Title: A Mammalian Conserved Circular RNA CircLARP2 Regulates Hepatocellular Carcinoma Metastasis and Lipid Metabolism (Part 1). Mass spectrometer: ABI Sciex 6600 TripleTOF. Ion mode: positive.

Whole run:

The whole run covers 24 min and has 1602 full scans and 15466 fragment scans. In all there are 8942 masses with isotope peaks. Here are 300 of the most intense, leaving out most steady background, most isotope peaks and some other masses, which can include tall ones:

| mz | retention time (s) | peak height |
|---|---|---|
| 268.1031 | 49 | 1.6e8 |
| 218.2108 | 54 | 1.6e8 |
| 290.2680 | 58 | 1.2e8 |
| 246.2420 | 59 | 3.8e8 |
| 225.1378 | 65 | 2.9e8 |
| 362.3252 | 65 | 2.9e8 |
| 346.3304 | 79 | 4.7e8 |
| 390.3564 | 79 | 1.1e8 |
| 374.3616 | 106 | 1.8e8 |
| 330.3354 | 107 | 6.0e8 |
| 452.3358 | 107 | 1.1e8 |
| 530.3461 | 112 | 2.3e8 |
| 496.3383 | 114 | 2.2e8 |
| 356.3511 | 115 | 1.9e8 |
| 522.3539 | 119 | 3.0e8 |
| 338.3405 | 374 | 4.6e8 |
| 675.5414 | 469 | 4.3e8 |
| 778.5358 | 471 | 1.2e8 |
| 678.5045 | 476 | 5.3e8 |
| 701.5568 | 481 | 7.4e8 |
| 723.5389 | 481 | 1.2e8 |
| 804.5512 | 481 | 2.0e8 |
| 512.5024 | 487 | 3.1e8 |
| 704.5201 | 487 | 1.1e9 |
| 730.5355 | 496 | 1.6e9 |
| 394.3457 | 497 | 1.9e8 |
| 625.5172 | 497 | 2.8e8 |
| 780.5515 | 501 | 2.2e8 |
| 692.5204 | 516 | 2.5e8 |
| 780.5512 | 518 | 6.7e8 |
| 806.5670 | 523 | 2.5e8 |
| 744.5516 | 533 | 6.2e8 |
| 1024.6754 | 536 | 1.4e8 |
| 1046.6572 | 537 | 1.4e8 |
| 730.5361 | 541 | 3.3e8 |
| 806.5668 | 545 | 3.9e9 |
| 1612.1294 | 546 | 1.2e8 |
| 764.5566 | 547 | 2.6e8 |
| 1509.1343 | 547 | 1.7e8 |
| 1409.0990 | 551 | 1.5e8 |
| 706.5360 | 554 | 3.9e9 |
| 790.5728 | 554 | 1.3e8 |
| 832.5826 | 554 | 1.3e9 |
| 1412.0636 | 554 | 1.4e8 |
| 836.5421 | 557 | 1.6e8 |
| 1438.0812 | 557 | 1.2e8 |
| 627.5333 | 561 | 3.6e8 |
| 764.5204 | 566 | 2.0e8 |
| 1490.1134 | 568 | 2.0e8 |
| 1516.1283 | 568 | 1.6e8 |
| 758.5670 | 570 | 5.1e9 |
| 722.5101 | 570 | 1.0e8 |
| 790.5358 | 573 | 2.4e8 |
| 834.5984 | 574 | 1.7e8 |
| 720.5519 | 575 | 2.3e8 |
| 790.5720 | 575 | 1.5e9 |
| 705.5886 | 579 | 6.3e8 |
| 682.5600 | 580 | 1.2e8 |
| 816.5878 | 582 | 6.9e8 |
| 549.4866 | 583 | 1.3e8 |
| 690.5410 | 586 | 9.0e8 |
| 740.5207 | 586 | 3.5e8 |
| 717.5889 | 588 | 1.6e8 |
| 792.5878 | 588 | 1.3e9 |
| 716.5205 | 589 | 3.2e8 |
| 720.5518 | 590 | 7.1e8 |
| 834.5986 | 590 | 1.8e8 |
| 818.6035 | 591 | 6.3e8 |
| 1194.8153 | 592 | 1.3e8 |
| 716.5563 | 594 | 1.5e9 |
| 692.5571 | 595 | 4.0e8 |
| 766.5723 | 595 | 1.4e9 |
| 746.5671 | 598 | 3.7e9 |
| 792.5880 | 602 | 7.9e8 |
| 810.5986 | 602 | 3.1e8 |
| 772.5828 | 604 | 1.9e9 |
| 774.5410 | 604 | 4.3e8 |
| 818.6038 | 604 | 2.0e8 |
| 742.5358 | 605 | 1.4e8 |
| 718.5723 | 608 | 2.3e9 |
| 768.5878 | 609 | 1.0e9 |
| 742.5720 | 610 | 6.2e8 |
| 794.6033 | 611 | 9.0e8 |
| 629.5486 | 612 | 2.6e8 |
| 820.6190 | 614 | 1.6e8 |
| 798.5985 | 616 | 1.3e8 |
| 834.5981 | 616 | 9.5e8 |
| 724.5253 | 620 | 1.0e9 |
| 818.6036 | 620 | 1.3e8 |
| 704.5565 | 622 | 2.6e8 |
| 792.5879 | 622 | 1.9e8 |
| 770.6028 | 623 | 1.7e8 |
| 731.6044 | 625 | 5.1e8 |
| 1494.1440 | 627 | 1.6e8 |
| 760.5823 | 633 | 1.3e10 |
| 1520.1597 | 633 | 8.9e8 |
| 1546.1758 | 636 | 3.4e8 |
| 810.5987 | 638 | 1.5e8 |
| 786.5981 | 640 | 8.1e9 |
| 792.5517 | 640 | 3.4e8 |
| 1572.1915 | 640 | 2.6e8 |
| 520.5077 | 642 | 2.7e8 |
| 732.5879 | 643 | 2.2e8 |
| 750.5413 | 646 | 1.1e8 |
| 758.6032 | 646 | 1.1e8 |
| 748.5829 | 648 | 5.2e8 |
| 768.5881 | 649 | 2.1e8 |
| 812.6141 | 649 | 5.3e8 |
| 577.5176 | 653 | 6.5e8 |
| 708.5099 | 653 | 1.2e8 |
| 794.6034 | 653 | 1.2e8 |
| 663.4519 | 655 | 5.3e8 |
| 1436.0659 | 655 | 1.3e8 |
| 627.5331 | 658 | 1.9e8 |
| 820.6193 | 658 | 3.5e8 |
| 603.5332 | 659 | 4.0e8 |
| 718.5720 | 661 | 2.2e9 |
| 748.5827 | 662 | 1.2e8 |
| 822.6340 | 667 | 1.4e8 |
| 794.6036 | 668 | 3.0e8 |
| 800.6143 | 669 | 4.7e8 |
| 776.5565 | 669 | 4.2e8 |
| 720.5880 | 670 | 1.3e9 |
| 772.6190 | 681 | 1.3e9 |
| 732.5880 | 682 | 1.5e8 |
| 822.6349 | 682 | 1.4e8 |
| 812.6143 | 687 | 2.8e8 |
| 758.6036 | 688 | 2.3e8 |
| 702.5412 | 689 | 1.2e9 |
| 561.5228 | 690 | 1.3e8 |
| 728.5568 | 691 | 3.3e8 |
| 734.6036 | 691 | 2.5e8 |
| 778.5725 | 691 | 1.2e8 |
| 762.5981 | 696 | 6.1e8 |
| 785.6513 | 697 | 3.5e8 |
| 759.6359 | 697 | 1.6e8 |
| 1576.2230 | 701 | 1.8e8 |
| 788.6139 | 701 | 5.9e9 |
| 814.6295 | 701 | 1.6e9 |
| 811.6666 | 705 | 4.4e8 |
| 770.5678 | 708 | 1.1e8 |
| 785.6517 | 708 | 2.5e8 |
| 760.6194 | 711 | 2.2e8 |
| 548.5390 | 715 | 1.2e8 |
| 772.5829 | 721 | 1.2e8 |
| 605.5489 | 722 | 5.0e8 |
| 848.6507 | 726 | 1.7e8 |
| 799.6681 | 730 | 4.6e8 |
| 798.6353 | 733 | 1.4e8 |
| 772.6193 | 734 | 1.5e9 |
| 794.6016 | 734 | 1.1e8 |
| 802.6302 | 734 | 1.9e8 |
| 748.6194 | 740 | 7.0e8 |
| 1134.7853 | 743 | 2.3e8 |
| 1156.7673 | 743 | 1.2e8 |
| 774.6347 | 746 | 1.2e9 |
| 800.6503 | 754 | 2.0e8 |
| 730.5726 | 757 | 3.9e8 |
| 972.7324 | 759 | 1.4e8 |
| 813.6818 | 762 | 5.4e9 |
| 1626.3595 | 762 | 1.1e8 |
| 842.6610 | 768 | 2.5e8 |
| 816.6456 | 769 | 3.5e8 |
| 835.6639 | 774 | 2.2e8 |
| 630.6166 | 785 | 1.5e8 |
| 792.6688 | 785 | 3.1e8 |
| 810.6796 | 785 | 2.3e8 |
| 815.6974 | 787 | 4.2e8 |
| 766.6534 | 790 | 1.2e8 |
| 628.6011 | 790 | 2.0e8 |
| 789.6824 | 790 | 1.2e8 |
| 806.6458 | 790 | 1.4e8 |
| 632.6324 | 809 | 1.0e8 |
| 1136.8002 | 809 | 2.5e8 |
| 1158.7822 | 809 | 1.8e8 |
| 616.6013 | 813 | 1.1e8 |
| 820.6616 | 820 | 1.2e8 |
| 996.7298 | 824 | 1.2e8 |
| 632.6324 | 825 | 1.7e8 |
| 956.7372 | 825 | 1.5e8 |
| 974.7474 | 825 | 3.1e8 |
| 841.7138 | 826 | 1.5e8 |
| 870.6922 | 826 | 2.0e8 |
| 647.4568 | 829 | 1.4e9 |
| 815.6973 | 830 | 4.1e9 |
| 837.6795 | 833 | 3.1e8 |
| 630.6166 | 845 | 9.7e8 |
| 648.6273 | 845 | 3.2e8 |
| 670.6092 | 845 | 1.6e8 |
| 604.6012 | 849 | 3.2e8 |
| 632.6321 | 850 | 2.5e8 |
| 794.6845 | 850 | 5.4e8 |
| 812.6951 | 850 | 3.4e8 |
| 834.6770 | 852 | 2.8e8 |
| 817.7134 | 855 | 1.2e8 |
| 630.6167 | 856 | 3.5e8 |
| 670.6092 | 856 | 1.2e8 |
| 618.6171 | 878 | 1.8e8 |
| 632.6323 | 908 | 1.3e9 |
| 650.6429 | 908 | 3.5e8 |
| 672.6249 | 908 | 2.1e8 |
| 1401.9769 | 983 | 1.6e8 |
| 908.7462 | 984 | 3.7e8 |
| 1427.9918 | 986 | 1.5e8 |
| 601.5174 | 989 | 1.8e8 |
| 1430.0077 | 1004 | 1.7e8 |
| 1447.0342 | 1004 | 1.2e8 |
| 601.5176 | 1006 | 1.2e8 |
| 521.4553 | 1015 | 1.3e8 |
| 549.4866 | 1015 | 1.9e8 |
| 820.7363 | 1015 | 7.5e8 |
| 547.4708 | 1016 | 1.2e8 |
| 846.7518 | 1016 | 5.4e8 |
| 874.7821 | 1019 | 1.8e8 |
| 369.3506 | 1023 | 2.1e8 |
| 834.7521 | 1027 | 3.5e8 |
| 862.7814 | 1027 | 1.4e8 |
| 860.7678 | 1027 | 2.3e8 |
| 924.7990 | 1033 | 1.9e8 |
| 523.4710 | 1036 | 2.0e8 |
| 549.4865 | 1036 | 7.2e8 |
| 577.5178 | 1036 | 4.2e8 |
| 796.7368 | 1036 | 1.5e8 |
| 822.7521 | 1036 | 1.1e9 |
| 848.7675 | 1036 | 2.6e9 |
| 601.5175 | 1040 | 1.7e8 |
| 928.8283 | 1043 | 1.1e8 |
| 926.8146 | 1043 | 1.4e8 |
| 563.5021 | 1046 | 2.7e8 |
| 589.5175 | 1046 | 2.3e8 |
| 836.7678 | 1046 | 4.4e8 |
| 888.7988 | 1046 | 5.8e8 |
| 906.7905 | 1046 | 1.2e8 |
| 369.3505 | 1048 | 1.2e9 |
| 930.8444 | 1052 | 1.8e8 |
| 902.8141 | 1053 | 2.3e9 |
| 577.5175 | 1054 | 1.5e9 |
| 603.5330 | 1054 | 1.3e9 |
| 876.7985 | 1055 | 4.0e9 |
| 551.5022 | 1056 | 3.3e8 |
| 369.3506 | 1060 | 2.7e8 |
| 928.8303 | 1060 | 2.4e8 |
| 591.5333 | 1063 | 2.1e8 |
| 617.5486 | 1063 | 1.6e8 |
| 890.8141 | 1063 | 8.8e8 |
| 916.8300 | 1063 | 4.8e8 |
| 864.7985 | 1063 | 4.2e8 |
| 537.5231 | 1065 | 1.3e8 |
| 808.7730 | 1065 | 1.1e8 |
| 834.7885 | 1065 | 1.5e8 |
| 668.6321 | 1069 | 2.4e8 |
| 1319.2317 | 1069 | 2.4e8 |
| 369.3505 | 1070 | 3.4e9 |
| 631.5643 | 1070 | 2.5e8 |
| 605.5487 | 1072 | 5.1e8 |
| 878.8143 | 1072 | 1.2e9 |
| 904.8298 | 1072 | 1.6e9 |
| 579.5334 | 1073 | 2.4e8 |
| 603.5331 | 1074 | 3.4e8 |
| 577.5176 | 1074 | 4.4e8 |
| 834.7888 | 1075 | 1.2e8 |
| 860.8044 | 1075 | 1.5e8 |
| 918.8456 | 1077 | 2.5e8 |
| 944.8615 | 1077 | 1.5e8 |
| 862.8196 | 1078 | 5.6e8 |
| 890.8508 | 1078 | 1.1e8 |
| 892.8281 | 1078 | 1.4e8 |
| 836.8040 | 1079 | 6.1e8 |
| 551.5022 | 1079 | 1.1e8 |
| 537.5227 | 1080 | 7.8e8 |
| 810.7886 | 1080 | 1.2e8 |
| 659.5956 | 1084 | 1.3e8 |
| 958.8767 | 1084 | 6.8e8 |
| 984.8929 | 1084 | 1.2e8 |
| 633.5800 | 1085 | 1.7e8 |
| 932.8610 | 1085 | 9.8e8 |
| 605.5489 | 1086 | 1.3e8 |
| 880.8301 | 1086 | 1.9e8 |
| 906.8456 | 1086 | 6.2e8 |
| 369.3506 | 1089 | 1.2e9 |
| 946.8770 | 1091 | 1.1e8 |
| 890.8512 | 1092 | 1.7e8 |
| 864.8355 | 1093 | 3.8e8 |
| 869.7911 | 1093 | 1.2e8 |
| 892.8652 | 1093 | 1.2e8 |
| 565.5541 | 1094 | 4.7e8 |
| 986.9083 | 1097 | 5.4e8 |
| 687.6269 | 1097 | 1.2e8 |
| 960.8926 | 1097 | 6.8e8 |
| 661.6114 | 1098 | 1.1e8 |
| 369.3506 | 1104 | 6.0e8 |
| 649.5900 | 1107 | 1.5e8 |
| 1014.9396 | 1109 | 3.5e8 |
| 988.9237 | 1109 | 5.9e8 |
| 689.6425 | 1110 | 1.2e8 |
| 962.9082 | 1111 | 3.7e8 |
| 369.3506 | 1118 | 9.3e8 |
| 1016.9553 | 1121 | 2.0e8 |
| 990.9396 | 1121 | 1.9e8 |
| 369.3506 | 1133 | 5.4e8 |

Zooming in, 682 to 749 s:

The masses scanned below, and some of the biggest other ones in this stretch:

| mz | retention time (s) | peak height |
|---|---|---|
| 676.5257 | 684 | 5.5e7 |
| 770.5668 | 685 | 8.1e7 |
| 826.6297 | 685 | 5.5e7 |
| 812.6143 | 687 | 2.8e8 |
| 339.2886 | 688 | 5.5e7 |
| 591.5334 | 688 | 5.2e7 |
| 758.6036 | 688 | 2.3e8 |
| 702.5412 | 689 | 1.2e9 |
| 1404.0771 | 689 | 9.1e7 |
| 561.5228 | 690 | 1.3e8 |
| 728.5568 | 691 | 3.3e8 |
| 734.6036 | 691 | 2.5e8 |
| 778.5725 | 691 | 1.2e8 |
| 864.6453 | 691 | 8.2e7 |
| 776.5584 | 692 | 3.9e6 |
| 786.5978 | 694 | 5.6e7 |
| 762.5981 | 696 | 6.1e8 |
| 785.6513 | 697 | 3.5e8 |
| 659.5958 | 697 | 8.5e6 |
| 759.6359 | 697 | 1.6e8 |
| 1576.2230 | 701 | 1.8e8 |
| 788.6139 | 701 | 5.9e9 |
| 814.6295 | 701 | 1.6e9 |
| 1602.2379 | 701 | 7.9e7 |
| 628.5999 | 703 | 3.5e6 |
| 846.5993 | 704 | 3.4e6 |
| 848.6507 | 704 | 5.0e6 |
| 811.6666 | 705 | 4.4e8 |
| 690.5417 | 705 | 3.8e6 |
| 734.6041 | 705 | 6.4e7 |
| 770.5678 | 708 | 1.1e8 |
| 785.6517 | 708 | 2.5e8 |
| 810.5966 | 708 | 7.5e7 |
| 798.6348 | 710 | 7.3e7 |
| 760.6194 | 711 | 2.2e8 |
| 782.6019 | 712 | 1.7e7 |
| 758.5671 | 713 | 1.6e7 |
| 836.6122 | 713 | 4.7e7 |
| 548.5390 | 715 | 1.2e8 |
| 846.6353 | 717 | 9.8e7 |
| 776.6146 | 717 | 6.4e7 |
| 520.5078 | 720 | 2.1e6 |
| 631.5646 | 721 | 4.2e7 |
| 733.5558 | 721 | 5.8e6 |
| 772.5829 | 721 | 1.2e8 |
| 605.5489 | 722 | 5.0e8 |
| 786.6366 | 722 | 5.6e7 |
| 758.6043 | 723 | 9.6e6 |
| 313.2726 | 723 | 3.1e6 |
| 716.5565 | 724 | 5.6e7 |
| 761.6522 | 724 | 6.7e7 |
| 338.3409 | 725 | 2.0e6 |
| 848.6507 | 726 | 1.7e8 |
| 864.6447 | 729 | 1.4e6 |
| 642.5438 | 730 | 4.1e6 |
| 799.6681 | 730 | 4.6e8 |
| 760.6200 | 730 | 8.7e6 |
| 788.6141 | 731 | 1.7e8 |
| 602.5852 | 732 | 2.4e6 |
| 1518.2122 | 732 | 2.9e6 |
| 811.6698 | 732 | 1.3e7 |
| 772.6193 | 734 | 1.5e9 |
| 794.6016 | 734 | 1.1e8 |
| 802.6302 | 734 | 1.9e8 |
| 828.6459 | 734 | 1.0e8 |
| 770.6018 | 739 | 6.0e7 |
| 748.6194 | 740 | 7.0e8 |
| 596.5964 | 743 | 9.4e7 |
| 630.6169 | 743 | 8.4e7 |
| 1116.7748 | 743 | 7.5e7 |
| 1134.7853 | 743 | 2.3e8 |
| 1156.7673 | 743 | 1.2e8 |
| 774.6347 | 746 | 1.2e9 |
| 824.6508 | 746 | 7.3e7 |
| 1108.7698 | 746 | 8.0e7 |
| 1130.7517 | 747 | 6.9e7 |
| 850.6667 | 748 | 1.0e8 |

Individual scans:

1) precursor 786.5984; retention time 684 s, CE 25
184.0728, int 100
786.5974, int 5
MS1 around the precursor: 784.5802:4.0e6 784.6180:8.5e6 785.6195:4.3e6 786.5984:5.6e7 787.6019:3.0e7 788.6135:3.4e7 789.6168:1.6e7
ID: The ion is C44H85NO8P+. Likely class: Glycerophospholipids.

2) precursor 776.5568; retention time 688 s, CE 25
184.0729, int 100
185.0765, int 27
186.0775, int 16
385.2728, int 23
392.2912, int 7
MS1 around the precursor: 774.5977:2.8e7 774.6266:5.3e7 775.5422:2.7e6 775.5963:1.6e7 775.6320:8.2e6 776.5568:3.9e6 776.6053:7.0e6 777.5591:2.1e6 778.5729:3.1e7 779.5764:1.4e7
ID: The ion is C45H79NO7P+.

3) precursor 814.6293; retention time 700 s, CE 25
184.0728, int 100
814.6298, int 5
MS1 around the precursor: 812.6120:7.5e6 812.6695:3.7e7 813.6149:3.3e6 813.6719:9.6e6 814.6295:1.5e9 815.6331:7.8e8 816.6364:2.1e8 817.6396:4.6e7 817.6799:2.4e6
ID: Ion C46H89NO8P+, likely [M+H]+ of C46H88NO8P; structure open. Likely class: Glycerophospholipids.

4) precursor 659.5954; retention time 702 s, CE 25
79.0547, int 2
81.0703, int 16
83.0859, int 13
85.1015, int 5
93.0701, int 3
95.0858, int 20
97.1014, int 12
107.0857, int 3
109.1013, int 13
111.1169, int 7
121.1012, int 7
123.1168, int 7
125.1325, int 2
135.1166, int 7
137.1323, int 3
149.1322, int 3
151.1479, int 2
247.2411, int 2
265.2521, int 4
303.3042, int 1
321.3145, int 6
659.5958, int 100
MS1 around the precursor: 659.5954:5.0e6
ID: Tentative composition C43H79O4+.

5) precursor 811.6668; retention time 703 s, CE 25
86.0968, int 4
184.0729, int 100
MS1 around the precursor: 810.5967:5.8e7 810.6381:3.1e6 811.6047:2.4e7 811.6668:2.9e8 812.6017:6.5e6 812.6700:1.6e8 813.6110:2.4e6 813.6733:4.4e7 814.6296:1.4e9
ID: Fragments: 184.0729 C5H15NO4P+, 86.0968 C5H12N+. SM 42:3;O2, C47H91N2O6P, [M+H]+; sphingomyelin by its class-specific fragments. Sum composition; the individual chains are not resolved.

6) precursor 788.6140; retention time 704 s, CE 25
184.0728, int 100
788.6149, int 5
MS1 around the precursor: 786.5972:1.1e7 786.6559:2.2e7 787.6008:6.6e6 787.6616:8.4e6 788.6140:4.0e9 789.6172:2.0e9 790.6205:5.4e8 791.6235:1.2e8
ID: Ion C44H87NO8P+, likely [M+H]+ of C44H86NO8P; structure open. Likely class: Glycerophospholipids.

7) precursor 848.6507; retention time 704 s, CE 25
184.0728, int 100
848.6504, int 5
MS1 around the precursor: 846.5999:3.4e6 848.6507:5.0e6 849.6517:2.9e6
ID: Ion C50H91NO7P+, likely [M+H]+ of C50H90NO7P; structure open. Likely class: Glycerophospholipids.

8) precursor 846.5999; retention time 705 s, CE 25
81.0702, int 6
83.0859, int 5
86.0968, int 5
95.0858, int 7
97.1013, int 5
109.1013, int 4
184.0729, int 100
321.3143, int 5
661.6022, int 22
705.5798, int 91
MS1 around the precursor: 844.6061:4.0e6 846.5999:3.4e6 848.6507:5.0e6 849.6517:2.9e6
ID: Fragments: 321.3143 C22H41O+, 184.0729 C5H15NO4P+, 95.0858 C7H11+, 86.0968 C5H12N+, 83.0859 C6H11+, 81.0702 C6H9+. The ion is C49H85NO8P+.

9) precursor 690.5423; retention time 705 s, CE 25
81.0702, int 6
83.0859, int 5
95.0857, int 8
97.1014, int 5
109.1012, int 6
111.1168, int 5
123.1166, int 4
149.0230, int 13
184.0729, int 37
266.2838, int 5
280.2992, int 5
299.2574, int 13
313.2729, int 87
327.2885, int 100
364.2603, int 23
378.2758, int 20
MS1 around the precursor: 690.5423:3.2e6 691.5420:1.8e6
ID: Assigned product ions: 327.2885 C20H39O3+, 313.2729 C19H37O3+, 184.0729 C5H15NO4P+. Lipid PE O-33:1 (C38H76NO7P, [M+H]+); chains and positions are not fixed.

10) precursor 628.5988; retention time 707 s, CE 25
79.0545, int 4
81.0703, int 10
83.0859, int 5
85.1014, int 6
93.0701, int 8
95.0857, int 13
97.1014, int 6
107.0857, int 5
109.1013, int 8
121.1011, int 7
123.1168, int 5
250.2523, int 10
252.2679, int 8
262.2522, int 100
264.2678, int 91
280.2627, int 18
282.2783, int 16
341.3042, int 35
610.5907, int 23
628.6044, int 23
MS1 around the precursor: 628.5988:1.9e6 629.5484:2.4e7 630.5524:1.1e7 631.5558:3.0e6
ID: Fragments: 264.2678 C18H34N+, 262.2522 C18H32N+. ceramide; Cer 42:3;O2; C42H79NO3; [M+H-H2O]+. Only the total of carbons and double bonds is known.

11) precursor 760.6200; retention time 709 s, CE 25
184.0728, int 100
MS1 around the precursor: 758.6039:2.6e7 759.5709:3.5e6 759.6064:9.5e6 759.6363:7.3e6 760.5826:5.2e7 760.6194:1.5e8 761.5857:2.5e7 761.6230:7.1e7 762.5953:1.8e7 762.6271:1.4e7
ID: Lipid PC O-35:1 (C43H86NO7P, [M+H]+); chains and positions are not fixed.

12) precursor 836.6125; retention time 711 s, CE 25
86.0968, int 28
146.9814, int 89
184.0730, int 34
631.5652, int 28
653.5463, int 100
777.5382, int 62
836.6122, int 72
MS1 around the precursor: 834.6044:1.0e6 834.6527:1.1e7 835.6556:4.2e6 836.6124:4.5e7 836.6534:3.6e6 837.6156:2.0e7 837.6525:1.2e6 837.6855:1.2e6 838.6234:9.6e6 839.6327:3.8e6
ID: Lipid PC 38:2 (C46H88NO8P, [M+Na]+); chains and positions are not fixed. Another ion of the same compound would help confirm this.

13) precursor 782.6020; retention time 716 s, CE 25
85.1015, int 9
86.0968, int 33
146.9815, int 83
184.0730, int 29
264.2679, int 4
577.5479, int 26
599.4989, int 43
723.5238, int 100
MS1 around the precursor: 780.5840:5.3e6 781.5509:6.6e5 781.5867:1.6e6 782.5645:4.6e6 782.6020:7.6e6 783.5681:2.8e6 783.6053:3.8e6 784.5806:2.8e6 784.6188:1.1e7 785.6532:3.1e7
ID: Elutes with scan 11, and together they fit one molecule, C43H86NO7P, as [M+H]+ there and [M+Na]+ here. The ion is then C43H86NNaO7P+.

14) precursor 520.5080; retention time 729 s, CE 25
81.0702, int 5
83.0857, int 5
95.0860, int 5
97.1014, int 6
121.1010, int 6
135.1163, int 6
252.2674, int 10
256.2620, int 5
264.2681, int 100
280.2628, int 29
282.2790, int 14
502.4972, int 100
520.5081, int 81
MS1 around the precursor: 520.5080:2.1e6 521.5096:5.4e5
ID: Fragment formulas: 502.4972 C34H64NO+, 264.2681 C18H34N+. Lipid: Cer 18:1;O2/16:0 (C34H67NO3, [M+H-H2O]+).

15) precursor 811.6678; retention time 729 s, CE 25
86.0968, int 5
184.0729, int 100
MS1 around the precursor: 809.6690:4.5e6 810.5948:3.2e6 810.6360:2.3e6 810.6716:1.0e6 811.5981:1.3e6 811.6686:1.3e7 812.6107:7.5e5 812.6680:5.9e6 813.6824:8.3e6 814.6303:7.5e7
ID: Fragments: 184.0729 C5H15NO4P+, 86.0968 C5H12N+. Lipid SM 42:3;O2 (C47H91N2O6P, [M+H]+); chains and positions are not fixed.

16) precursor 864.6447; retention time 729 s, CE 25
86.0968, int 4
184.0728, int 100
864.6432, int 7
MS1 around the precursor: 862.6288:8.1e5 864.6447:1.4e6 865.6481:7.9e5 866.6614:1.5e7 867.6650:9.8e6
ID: Assigned ions: 184.0728 C5H15NO4P+, 86.0968 C5H12N+. Level 3: PC 42:5 | C50H90NO8P | [M+H]+. Sum composition; the individual chains are not resolved.

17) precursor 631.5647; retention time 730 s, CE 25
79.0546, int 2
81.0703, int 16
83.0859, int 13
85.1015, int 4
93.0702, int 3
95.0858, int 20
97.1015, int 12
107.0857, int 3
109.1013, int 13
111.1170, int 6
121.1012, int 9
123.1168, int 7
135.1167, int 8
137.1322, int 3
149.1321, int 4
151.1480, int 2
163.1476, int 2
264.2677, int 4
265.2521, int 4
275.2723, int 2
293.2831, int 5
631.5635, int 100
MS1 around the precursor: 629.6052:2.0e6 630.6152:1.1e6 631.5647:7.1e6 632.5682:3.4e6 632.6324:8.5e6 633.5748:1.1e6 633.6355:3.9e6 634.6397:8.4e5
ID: Fragment formulas: 95.0858 C7H11+, 83.0859 C6H11+, 81.0703 C6H9+. Ion C41H75O4+, likely [M+H-H2O]+ of C41H76O5; structure open. Likely class: Glycerolipids.

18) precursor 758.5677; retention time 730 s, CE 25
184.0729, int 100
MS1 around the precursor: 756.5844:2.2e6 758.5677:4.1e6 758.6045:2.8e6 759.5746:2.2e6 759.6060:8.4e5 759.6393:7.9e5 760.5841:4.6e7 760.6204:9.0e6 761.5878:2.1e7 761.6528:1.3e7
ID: Lipid PC 34:2 (C42H80NO8P, [M+H]+); chains and positions are not fixed.

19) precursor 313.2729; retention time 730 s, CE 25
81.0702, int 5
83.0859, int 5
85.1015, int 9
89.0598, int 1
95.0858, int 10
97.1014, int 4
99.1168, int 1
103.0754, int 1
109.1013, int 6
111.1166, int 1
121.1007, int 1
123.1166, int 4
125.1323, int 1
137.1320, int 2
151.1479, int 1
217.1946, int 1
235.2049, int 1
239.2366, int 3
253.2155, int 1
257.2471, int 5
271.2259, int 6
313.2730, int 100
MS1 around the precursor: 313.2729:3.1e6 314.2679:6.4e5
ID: Fragments: 271.2259 C16H31O3+, 109.1013 C8H13+, 95.0858 C7H11+, 85.1015 C6H13+. The ion is C19H37O3+. Possibly formed in the source.

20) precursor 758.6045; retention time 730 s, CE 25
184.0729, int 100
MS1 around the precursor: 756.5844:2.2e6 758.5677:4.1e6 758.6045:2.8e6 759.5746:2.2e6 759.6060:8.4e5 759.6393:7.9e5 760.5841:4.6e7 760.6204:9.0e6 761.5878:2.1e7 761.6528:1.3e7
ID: Ion C43H85NO7P+, likely [M+H]+ of C43H84NO7P; structure open. Likely class: Glycerophospholipids.

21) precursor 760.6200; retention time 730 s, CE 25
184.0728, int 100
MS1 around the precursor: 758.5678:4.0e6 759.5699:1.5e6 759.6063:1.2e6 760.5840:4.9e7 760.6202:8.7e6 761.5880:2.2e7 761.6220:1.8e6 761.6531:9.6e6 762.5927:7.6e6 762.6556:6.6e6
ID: Lipid PC O-35:1 (C43H86NO7P, [M+H]+); chains and positions are not fixed.

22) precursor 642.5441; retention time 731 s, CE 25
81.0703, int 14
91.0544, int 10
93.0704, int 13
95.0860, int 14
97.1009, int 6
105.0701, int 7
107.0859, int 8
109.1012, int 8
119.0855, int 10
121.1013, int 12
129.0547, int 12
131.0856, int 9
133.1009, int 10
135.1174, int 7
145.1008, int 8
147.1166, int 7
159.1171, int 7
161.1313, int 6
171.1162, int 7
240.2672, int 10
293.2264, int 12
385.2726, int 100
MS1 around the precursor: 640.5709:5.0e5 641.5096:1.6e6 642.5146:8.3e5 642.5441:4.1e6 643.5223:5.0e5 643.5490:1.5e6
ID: Assigned ions: 385.2726 C25H37O3+, 95.0860 C7H11+. Tentative composition C41H72NO4+.

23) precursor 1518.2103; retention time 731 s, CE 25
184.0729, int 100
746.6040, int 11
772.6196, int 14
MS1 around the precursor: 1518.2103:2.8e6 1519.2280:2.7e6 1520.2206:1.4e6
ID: A weak lead: PC O-34:0, C42H86NO7P, [2M+Na]+. Another ion of the same compound would help confirm this.

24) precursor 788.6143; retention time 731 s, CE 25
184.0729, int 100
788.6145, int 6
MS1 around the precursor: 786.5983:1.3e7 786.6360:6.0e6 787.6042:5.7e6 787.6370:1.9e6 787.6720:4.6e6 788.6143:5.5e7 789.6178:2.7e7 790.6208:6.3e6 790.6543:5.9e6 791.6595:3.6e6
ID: Ion C44H87NO8P+, likely [M+H]+ of C44H86NO8P; structure open. Likely class: Glycerophospholipids.

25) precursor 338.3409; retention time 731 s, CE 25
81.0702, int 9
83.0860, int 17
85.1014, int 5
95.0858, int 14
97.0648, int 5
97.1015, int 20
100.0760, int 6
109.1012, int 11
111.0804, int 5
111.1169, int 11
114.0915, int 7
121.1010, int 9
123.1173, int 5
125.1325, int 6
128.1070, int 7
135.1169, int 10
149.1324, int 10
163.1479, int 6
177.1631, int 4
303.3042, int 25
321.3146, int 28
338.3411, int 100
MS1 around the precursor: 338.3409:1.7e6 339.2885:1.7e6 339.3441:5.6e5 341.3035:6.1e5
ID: Fragments: 321.3146 C22H41O+, 303.3042 C22H39+. Ion C22H44NO+, likely [M+H]+ of C22H43NO; structure open. Likely class: Fatty Acyls.

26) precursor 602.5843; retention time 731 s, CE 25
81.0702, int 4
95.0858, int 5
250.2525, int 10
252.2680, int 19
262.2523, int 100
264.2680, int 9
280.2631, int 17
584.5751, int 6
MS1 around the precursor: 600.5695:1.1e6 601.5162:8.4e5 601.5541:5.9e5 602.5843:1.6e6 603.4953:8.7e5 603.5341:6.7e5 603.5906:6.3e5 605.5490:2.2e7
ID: Fragment formulas: 280.2631 C18H34NO+, 262.2523 C18H32N+, 252.2680 C17H34N+, 250.2525 C17H32N+. Ion C40H76NO2+, likely [M+H-H2O]+ of C40H77NO3; structure open.

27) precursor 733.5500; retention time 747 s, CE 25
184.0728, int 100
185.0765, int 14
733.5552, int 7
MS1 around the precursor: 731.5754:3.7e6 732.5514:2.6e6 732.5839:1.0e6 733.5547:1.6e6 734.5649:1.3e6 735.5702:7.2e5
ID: Tentative composition C39H78N2O8P+.

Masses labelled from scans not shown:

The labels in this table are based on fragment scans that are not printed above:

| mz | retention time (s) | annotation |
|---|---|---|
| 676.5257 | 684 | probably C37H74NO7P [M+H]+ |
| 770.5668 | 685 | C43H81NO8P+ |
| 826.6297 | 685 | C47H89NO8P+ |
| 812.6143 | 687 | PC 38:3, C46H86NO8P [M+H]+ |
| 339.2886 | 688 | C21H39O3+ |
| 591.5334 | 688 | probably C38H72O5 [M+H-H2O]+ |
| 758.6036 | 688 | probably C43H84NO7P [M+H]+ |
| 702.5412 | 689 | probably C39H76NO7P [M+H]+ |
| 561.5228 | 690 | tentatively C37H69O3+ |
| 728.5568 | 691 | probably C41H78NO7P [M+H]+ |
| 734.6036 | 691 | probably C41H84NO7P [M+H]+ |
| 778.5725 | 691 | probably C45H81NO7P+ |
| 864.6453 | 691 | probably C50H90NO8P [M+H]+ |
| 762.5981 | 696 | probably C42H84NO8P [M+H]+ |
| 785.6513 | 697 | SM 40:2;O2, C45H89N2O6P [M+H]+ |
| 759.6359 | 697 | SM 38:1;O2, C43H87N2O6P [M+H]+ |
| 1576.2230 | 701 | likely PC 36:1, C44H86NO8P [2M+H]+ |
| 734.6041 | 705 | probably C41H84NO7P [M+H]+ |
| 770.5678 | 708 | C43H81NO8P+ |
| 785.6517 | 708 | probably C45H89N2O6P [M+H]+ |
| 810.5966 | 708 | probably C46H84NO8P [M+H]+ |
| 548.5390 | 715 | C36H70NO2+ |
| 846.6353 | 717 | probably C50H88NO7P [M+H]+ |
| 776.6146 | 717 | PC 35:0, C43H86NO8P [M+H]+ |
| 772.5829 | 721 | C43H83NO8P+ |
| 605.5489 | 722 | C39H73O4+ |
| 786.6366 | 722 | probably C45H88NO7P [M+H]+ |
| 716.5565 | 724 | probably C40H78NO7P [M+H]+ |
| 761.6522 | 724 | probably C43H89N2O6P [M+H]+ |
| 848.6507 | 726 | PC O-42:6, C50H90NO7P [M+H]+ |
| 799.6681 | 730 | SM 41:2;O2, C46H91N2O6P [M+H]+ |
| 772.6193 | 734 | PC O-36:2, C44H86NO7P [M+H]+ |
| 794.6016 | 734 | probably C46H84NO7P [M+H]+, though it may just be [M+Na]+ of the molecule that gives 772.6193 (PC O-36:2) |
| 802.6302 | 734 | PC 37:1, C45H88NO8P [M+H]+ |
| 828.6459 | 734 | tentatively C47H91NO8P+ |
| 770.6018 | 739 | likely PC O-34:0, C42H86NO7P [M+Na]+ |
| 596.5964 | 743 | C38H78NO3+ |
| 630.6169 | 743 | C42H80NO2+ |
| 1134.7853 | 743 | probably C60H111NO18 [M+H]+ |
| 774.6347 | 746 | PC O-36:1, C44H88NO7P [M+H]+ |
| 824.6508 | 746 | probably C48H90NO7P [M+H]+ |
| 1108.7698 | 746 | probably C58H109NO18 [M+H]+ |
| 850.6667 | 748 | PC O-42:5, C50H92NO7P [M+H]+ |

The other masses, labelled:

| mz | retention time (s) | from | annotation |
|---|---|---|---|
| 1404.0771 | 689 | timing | probably [2M+H]+ of the molecule that gives 702.5412 (C39H76NO7P) |
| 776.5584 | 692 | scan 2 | C45H79NO7P+ |
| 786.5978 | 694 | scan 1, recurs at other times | C44H85NO8P+ (perhaps background, or a peak's tail) |
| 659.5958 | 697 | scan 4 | tentatively C43H79O4+ |
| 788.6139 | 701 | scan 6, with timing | probably [M+H]+ of the molecule that gives 1576.2230 (likely PC 36:1) |
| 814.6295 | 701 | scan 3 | probably C46H88NO8P [M+H]+ |
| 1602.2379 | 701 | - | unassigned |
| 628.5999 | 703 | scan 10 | Cer 42:3;O2, C42H79NO3 [M+H-H2O]+ |
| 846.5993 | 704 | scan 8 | C49H85NO8P+ |
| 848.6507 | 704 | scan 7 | probably C50H90NO7P [M+H]+ |
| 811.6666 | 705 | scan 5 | SM 42:3;O2, C47H91N2O6P [M+H]+ |
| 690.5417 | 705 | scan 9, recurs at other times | PE O-33:1, C38H76NO7P [M+H]+ (perhaps background, or a peak's tail) |
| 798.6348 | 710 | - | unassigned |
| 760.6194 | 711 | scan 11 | PC O-35:1, C43H86NO7P [M+H]+ |
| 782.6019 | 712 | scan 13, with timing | probably [M+Na]+ of the molecule that gives 760.6194 (PC O-35:1) |
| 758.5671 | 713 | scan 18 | PC 34:2, C42H80NO8P [M+H]+ |
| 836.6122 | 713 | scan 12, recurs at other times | likely PC 38:2, C46H88NO8P [M+Na]+ (perhaps background, or a peak's tail) |
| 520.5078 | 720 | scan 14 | Cer 18:1;O2/16:0, C34H67NO3 [M+H-H2O]+ |
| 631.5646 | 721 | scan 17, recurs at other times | probably C41H76O5 [M+H-H2O]+ (perhaps background, or a peak's tail) |
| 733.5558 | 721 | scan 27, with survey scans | probably an isotope peak of 732.5523, and not the ion that its scan alone suggests |
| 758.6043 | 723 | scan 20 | probably C43H84NO7P [M+H]+ |
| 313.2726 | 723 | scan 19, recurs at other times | C19H37O3+ (perhaps background, or a peak's tail) |
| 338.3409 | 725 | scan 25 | probably C22H43NO [M+H]+ |
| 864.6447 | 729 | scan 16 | PC 42:5, C50H90NO8P [M+H]+ |
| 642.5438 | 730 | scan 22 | tentatively C41H72NO4+ |
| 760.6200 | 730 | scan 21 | PC O-35:1, C43H86NO7P [M+H]+ |
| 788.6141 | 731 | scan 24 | probably C44H86NO8P [M+H]+ |
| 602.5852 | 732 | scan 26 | probably C40H77NO3 [M+H-H2O]+ |
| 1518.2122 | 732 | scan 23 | tentatively PC O-34:0, C42H86NO7P [2M+Na]+ |
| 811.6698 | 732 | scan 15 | SM 42:3;O2, C47H91N2O6P [M+H]+ |
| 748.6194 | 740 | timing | probably [M+H]+ of the molecule that gives 770.6018 (likely PC O-34:0) |
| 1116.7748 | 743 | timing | probably [M+H-H2O]+ of the molecule that gives 1134.7853 (C60H111NO18) |
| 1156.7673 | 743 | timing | probably [M+Na]+ of the molecule that gives 1134.7853 (C60H111NO18) |
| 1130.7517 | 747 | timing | probably [M+Na]+ of the molecule that gives 1108.7698 (C58H109NO18) |

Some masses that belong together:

- At 689 s, 2 masses probably come from one molecule, C39H76NO7P: 702.5412 [M+H]+ and 1404.0771 [2M+H]+.
- At 701 s, 2 masses probably come from one molecule, likely PC 36:1 (C44H86NO8P): 1576.2230 [2M+H]+ and 788.6139 [M+H]+.
- At 711 s, 2 masses probably come from one molecule, PC O-35:1 (C43H86NO7P): 760.6194 [M+H]+ and 782.6019 [M+Na]+.
- At 739 s, 2 masses probably come from one molecule, likely PC O-34:0 (C42H86NO7P): 770.6018 [M+Na]+ and 748.6194 [M+H]+.
- At 743 s, 3 masses probably come from one molecule, C60H111NO18: 1134.7853 [M+H]+, 1156.7673 [M+Na]+ and 1116.7748 [M+H-H2O]+.
- At 746 s, 2 masses probably come from one molecule, C58H109NO18: 1108.7698 [M+H]+ and 1130.7517 [M+Na]+.